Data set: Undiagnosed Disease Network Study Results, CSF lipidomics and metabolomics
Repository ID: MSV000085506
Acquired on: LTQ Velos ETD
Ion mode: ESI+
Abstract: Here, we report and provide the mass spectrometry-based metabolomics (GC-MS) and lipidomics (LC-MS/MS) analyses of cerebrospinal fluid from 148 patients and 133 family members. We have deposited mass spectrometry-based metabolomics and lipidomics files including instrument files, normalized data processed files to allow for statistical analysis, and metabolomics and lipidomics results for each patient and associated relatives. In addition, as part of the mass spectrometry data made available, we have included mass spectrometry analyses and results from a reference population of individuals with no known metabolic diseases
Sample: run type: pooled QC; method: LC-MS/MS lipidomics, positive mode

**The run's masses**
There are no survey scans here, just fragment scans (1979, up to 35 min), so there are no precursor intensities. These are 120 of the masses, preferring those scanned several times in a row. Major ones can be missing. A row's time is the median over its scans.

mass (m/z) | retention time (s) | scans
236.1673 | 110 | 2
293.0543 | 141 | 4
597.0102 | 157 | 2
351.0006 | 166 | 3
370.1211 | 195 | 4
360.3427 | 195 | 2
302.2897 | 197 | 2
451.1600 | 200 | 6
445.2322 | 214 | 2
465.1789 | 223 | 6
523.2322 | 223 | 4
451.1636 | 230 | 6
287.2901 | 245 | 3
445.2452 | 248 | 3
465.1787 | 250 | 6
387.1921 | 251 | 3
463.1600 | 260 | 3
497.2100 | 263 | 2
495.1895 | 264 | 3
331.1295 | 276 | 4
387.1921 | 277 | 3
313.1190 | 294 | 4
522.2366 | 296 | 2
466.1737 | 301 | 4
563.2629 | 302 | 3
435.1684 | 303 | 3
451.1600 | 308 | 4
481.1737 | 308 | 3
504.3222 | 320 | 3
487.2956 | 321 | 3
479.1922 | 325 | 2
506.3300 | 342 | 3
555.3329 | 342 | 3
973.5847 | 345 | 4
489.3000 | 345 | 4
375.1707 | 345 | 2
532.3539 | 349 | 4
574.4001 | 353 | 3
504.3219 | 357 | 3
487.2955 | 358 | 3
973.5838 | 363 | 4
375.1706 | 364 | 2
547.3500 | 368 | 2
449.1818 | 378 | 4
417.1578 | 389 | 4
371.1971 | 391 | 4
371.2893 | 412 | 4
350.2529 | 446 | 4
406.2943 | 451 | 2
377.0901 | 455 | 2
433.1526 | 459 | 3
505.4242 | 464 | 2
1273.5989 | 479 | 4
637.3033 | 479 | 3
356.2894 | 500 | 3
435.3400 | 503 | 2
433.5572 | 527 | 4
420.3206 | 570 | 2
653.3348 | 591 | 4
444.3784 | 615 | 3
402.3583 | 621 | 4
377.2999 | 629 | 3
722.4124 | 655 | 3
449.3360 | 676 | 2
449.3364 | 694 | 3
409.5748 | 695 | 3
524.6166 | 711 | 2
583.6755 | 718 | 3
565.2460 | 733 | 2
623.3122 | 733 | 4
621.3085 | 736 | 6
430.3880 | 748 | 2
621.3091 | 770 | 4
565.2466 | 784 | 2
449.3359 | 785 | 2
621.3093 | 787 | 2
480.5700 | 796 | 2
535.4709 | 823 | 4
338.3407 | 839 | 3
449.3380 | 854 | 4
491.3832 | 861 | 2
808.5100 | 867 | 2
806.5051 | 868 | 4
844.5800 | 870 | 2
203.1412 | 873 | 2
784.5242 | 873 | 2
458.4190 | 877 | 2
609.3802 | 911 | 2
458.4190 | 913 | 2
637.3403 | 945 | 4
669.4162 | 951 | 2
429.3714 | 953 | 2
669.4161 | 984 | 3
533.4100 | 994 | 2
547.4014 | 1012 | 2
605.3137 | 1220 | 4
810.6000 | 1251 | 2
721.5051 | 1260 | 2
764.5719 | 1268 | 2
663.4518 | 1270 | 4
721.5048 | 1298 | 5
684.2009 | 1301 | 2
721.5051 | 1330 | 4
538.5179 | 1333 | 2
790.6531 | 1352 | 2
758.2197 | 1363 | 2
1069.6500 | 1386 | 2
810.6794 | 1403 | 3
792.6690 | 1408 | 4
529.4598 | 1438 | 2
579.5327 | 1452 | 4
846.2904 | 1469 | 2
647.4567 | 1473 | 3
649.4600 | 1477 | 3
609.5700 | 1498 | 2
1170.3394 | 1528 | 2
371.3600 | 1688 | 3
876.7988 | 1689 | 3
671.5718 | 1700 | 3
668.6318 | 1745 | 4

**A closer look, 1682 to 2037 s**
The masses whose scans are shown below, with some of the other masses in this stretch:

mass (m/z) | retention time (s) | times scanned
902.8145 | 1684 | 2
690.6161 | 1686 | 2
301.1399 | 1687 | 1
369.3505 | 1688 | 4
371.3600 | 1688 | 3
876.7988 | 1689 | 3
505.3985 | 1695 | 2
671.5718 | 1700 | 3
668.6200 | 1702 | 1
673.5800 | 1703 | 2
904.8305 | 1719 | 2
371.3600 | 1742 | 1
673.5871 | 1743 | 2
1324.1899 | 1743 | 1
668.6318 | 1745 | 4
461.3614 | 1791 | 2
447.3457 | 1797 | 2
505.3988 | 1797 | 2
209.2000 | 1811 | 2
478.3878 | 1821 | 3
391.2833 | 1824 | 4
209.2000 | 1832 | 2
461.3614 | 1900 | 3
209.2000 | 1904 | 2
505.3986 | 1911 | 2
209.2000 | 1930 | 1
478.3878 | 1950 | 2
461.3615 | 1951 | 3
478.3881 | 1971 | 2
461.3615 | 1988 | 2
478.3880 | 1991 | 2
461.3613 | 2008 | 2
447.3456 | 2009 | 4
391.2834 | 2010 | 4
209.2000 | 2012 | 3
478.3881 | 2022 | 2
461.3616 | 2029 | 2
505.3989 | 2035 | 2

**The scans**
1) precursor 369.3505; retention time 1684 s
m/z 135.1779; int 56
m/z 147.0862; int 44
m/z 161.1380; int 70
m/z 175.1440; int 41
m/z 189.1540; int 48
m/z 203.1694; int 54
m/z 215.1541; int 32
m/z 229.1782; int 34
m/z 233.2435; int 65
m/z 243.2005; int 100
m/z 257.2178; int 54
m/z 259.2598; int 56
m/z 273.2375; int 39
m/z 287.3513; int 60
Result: Composition C27H45+; not identified further. A better scan would help confirm this. Some main peaks are unassigned, so the spectrum may be mixed.

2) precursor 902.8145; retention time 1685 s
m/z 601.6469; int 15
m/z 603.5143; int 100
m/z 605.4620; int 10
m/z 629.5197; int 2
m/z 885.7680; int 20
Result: Composition C57H108NO6+; not identified further. A better scan would help confirm this. Some main peaks are unassigned, so the spectrum may be mixed.

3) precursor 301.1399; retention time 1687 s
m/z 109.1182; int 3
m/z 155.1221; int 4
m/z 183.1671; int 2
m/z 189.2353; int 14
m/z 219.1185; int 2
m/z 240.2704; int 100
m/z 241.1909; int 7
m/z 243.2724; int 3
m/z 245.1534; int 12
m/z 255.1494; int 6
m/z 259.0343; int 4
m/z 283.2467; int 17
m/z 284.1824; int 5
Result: Composition C16H22NaO4+; not identified further. Another ion of the same compound would help confirm this.

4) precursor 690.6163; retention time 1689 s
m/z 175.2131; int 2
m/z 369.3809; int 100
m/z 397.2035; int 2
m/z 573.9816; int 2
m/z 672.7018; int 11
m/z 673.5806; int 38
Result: Ion formula probably C47H80NO2+. A better scan would help confirm this. Some main peaks are unassigned, so the spectrum may be mixed.

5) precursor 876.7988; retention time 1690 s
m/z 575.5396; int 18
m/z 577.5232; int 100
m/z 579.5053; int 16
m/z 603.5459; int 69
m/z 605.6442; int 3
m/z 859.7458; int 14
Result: Composition C55H106NO6+; not identified further. A better scan would help confirm this.

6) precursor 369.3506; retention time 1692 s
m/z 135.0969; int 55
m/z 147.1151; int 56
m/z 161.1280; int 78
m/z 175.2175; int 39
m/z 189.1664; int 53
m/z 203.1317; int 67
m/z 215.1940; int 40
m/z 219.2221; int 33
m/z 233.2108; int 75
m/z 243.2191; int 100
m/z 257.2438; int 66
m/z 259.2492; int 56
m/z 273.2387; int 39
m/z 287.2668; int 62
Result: Ion formula probably C27H45+. A better scan would help confirm this. Some main peaks are unassigned, so the spectrum may be mixed.

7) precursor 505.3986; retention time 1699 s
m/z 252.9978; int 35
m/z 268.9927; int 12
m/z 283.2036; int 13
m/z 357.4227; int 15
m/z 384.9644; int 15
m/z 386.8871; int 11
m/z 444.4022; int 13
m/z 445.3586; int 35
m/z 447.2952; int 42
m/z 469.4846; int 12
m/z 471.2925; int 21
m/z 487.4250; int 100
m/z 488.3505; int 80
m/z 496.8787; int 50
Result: Ion formula probably C30H53N2O4+. A better scan would help confirm this. Some main peaks are unassigned, so the spectrum may be mixed.

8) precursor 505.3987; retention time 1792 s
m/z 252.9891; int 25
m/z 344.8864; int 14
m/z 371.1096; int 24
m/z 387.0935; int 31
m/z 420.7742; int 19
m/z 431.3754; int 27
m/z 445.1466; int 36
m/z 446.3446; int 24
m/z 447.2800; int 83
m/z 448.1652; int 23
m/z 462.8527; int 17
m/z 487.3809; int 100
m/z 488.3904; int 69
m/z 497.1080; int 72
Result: Ion formula probably C30H53N2O4+.

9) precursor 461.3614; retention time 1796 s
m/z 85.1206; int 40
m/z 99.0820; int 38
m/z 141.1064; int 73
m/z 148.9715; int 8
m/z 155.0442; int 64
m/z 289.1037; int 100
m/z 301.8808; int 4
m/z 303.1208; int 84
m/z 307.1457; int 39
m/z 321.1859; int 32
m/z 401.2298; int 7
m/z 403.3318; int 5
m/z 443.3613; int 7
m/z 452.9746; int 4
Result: Ion formula probably C29H49O4+. Another ion of the same compound would help confirm this. Some main peaks are unassigned, so the spectrum may be mixed.

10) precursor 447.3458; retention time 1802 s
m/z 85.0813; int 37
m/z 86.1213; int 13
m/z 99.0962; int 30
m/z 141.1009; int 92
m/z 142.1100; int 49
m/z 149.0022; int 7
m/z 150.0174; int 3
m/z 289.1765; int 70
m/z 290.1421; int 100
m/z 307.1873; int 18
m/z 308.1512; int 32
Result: Ion formula probably C28H47O4+. A better scan would help confirm this. Some main peaks are unassigned, so the spectrum may be mixed.

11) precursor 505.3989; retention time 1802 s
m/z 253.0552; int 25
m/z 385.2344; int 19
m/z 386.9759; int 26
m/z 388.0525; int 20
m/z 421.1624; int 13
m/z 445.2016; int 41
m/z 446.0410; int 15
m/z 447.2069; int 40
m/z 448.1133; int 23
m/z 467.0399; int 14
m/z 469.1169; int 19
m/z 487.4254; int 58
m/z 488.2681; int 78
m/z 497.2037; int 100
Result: Ion formula probably C30H53N2O4+. A better scan would help confirm this. Some main peaks are unassigned, so the spectrum may be mixed.

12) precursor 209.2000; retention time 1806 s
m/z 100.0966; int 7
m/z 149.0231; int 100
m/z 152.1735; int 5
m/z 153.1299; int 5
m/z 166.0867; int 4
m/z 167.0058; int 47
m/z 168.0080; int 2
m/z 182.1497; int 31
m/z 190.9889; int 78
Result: Likely siloxane background ion. A better scan would help confirm this.

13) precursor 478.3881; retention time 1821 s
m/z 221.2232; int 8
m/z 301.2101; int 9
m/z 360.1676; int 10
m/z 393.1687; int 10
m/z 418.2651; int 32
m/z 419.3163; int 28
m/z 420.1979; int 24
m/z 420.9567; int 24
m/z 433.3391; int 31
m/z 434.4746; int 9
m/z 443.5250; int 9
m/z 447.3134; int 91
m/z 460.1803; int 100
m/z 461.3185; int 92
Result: Ion formula probably C29H52NO4+. A better scan would help confirm this. Some main peaks are unassigned, so the spectrum may be mixed.

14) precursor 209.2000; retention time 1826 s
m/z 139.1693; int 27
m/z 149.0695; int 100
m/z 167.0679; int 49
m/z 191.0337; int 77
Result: Likely siloxane background ion. A better scan would help confirm this.

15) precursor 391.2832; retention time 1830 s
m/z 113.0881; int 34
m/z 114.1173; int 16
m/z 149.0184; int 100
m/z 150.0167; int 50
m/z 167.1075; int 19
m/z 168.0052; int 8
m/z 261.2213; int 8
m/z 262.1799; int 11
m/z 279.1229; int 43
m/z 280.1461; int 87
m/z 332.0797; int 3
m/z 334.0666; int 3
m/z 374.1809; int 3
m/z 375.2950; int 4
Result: Ion formula probably C24H39O4+. Some main peaks are unassigned, so the spectrum may be mixed.

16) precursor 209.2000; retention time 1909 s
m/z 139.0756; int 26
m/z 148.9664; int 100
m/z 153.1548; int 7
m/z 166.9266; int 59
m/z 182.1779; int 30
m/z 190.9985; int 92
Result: Ion formula probably C13H25N2+. A better scan would help confirm this. Some main peaks are unassigned, so the spectrum may be mixed.

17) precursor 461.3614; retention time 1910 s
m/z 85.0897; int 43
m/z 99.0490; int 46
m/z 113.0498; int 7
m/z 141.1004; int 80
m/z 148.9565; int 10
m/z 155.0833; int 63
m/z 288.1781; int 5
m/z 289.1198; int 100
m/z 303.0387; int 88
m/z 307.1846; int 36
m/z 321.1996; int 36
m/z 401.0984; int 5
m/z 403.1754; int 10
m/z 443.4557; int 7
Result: Ion formula probably C29H49O4+. Another ion of the same compound would help confirm this. Some main peaks are unassigned, so the spectrum may be mixed.

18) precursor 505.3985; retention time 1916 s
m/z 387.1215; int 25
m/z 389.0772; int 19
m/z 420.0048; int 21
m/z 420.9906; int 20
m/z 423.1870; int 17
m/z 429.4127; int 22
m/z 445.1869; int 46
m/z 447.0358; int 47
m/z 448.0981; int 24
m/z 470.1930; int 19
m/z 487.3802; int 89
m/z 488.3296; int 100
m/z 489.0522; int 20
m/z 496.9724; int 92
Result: Ion formula probably C30H53N2O4+. A better scan would help confirm this. Some main peaks are unassigned, so the spectrum may be mixed.

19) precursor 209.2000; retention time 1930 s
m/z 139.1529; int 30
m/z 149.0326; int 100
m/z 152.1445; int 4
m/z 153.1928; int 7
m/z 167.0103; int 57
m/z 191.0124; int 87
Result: Ion formula probably C13H25N2+. A better scan would help confirm this. Some main peaks are unassigned, so the spectrum may be mixed.

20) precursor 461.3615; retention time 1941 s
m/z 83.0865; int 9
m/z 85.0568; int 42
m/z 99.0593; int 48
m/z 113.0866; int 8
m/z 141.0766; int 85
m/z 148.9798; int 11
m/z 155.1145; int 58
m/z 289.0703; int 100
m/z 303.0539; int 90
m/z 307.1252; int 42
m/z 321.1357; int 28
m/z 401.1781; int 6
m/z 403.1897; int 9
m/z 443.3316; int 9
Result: Ion formula probably C29H49O4+. A better scan would help confirm this. Some main peaks are unassigned, so the spectrum may be mixed.

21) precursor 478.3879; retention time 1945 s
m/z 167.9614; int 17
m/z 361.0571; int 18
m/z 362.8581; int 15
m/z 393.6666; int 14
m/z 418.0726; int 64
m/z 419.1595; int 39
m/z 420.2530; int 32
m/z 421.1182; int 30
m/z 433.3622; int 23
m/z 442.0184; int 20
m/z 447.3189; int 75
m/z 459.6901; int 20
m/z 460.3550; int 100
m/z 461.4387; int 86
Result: Ion formula probably C29H52NO4+. Some main peaks are unassigned, so the spectrum may be mixed.

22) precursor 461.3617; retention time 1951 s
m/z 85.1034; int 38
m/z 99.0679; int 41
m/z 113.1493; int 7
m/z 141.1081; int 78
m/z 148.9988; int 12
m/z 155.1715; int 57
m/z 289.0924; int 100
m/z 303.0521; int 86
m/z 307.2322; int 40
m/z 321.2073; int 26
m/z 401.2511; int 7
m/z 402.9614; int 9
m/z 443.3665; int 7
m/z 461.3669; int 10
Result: Ion formula probably C29H49O4+. A better scan would help confirm this. Some main peaks are unassigned, so the spectrum may be mixed.

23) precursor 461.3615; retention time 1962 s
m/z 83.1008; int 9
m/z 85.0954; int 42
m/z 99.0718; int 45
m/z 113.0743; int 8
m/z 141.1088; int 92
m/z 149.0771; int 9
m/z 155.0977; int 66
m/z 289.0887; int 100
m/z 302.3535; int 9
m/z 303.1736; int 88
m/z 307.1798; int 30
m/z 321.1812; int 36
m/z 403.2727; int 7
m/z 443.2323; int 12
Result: Ion formula probably C29H49O4+. A better scan would help confirm this. Some main peaks are unassigned, so the spectrum may be mixed.

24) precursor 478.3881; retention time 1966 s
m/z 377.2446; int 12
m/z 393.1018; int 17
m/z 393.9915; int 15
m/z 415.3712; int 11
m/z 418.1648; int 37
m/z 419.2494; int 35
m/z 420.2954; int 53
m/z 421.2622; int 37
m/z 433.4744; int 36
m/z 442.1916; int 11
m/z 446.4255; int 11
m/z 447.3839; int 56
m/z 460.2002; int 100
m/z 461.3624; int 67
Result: Ion formula probably C29H52NO4+. Some main peaks are unassigned, so the spectrum may be mixed.

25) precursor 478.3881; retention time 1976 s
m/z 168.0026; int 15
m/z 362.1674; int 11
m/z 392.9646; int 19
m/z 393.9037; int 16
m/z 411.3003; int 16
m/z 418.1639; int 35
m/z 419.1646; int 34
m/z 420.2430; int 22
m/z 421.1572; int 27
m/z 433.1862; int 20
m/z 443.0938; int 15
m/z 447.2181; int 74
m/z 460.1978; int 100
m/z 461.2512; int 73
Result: Ion formula probably C29H52NO4+. A better scan would help confirm this. Some main peaks are unassigned, so the spectrum may be mixed.

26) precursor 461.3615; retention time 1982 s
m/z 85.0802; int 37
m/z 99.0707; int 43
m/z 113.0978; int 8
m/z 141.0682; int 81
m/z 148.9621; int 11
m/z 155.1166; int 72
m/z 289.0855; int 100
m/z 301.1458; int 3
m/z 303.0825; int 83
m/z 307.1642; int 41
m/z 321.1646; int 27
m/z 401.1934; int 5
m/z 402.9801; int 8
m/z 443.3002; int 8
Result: Ion formula probably C29H49O4+. Another ion of the same compound would help confirm this. Some main peaks are unassigned, so the spectrum may be mixed.

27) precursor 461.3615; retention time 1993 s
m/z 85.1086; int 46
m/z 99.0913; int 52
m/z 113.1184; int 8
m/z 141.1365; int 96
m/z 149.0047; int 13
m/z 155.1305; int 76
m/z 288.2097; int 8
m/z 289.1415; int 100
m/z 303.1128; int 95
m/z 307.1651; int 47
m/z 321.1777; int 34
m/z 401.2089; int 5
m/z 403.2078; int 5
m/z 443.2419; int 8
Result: Ion formula probably C29H49O4+. Another ion of the same compound would help confirm this. Some main peaks are unassigned, so the spectrum may be mixed.

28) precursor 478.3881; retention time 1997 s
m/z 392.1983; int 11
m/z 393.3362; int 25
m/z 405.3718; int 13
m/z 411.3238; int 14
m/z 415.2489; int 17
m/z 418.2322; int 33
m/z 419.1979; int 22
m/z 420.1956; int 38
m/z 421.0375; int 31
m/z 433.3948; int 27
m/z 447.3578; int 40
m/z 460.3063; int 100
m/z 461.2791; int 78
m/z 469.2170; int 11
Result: Ion formula probably C29H52NO4+. A better scan would help confirm this. Some main peaks are unassigned, so the spectrum may be mixed.

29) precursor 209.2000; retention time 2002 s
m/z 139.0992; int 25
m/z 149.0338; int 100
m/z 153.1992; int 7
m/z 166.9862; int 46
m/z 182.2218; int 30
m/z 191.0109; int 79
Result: Ion formula probably C13H25N2+. A better scan would help confirm this. Some main peaks are unassigned, so the spectrum may be mixed.

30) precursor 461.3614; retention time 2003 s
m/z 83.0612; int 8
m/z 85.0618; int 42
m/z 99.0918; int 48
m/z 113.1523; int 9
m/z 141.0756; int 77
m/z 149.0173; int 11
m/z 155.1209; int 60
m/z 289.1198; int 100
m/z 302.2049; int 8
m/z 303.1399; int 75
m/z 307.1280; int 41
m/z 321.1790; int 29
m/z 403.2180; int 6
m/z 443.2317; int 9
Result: Ion formula probably C29H49O4+. Another ion of the same compound would help confirm this. Some main peaks are unassigned, so the spectrum may be mixed.

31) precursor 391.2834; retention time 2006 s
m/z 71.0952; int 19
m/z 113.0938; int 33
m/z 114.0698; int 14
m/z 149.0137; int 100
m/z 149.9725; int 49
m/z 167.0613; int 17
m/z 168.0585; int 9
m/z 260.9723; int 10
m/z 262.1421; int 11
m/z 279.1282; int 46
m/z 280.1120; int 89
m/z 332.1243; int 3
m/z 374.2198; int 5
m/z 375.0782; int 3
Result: Ion formula probably C24H39O4+. A better scan would help confirm this. Some main peaks are unassigned, so the spectrum may be mixed.

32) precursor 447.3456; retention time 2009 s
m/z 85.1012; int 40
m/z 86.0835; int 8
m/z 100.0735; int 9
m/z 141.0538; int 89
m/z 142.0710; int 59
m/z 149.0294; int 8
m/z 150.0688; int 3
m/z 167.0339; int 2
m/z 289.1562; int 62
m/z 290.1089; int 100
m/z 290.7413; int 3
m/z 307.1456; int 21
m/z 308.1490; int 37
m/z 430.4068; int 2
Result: Ion formula probably C28H47O4+. A better scan would help confirm this. Some main peaks are unassigned, so the spectrum may be mixed.

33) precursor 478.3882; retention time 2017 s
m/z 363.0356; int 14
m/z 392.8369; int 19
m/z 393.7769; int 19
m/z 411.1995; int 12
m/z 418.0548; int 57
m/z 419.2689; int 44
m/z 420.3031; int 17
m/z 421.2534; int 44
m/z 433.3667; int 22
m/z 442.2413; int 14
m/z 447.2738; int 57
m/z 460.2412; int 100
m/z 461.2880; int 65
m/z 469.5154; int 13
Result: Ion formula probably C29H52NO4+. A better scan would help confirm this. Some main peaks are unassigned, so the spectrum may be mixed.

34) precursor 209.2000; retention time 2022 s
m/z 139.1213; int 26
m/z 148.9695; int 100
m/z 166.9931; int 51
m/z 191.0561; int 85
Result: Likely siloxane background ion. A better scan would help confirm this.

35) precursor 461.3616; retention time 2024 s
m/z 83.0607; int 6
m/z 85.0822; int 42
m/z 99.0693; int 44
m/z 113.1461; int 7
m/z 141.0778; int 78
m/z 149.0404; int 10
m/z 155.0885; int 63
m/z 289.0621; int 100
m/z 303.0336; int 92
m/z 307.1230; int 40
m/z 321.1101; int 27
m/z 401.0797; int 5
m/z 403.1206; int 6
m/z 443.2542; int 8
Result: Ion formula probably C29H49O4+. Another ion of the same compound would help confirm this. Some main peaks are unassigned, so the spectrum may be mixed.

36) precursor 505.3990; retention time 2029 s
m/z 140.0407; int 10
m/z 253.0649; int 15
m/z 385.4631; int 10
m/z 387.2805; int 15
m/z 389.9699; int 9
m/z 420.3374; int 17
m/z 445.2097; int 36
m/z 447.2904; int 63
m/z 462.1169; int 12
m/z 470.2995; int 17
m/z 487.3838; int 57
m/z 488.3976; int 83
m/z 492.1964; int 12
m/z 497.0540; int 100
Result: Ion formula probably C30H53N2O4+.

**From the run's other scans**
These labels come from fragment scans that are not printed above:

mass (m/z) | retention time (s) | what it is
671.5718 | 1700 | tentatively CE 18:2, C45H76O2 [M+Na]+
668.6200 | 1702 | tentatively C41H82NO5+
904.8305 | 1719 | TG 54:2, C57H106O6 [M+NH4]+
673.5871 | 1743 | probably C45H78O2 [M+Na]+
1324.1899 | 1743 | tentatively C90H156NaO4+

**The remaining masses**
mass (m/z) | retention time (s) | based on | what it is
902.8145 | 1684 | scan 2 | probably C57H108NO6+ (the spectrum may be mixed)
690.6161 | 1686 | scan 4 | tentatively C47H80NO2+ (the spectrum may be mixed)
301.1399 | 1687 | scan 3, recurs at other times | probably C16H22NaO4+ (perhaps background, or a peak's tail)
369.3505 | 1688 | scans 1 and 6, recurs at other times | probably C27H45+ (the spectrum may be mixed) (perhaps background, or a peak's tail)
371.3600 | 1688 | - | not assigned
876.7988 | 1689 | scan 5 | probably C55H106NO6+
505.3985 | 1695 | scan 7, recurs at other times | tentatively C30H53N2O4+ (the spectrum may be mixed) (perhaps background, or a peak's tail)
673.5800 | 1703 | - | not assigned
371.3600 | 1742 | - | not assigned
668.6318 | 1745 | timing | probably [M+NH4]+ of the molecule that gives 673.5871 (C45H78O2)
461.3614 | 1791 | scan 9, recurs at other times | tentatively C29H49O4+ (the spectrum may be mixed) (perhaps background, or a peak's tail)
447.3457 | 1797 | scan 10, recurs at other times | tentatively C28H47O4+ (the spectrum may be mixed) (perhaps background, or a peak's tail)
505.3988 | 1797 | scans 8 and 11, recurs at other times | tentatively C30H53N2O4+ (perhaps background, or a peak's tail)
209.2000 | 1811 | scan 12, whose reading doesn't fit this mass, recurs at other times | not assigned (perhaps background, or a peak's tail)
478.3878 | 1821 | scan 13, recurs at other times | tentatively C29H52NO4+ (the spectrum may be mixed) (perhaps background, or a peak's tail)
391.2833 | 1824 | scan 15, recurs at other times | tentatively C24H39O4+ (the spectrum may be mixed) (perhaps background, or a peak's tail)
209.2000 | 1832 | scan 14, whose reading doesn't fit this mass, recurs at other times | not assigned (perhaps background, or a peak's tail)
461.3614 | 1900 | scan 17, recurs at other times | tentatively C29H49O4+ (the spectrum may be mixed) (perhaps background, or a peak's tail)
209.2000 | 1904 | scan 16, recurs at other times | tentatively C13H25N2+ (the spectrum may be mixed) (perhaps background, or a peak's tail)
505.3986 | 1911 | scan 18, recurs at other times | tentatively C30H53N2O4+ (the spectrum may be mixed) (perhaps background, or a peak's tail)
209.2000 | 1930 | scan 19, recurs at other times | tentatively C13H25N2+ (the spectrum may be mixed) (perhaps background, or a peak's tail)
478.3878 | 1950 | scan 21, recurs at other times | tentatively C29H52NO4+ (the spectrum may be mixed) (perhaps background, or a peak's tail)
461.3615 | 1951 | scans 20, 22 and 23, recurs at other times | tentatively C29H49O4+ (the spectrum may be mixed) (perhaps background, or a peak's tail)
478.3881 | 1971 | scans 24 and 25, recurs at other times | tentatively C29H52NO4+ (the spectrum may be mixed) (perhaps background, or a peak's tail)
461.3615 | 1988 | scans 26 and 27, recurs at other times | tentatively C29H49O4+ (the spectrum may be mixed) (perhaps background, or a peak's tail)
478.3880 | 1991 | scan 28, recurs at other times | tentatively C29H52NO4+ (the spectrum may be mixed) (perhaps background, or a peak's tail)
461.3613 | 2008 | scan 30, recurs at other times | tentatively C29H49O4+ (the spectrum may be mixed) (perhaps background, or a peak's tail)
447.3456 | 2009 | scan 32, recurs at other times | tentatively C28H47O4+ (the spectrum may be mixed) (perhaps background, or a peak's tail)
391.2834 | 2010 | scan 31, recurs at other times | tentatively C24H39O4+ (the spectrum may be mixed) (perhaps background, or a peak's tail)
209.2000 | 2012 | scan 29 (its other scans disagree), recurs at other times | tentatively C13H25N2+ (the spectrum may be mixed) (perhaps background, or a peak's tail)
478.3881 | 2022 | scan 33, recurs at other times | tentatively C29H52NO4+ (the spectrum may be mixed) (perhaps background, or a peak's tail)
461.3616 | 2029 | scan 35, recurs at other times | tentatively C29H49O4+ (the spectrum may be mixed) (perhaps background, or a peak's tail)
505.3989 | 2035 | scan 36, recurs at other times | tentatively C30H53N2O4+ (perhaps background, or a peak's tail)

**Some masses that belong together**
- At 1743 s, 2 masses probably come from one molecule, C45H78O2: 673.5871 [M+Na]+ and 668.6318 [M+NH4]+.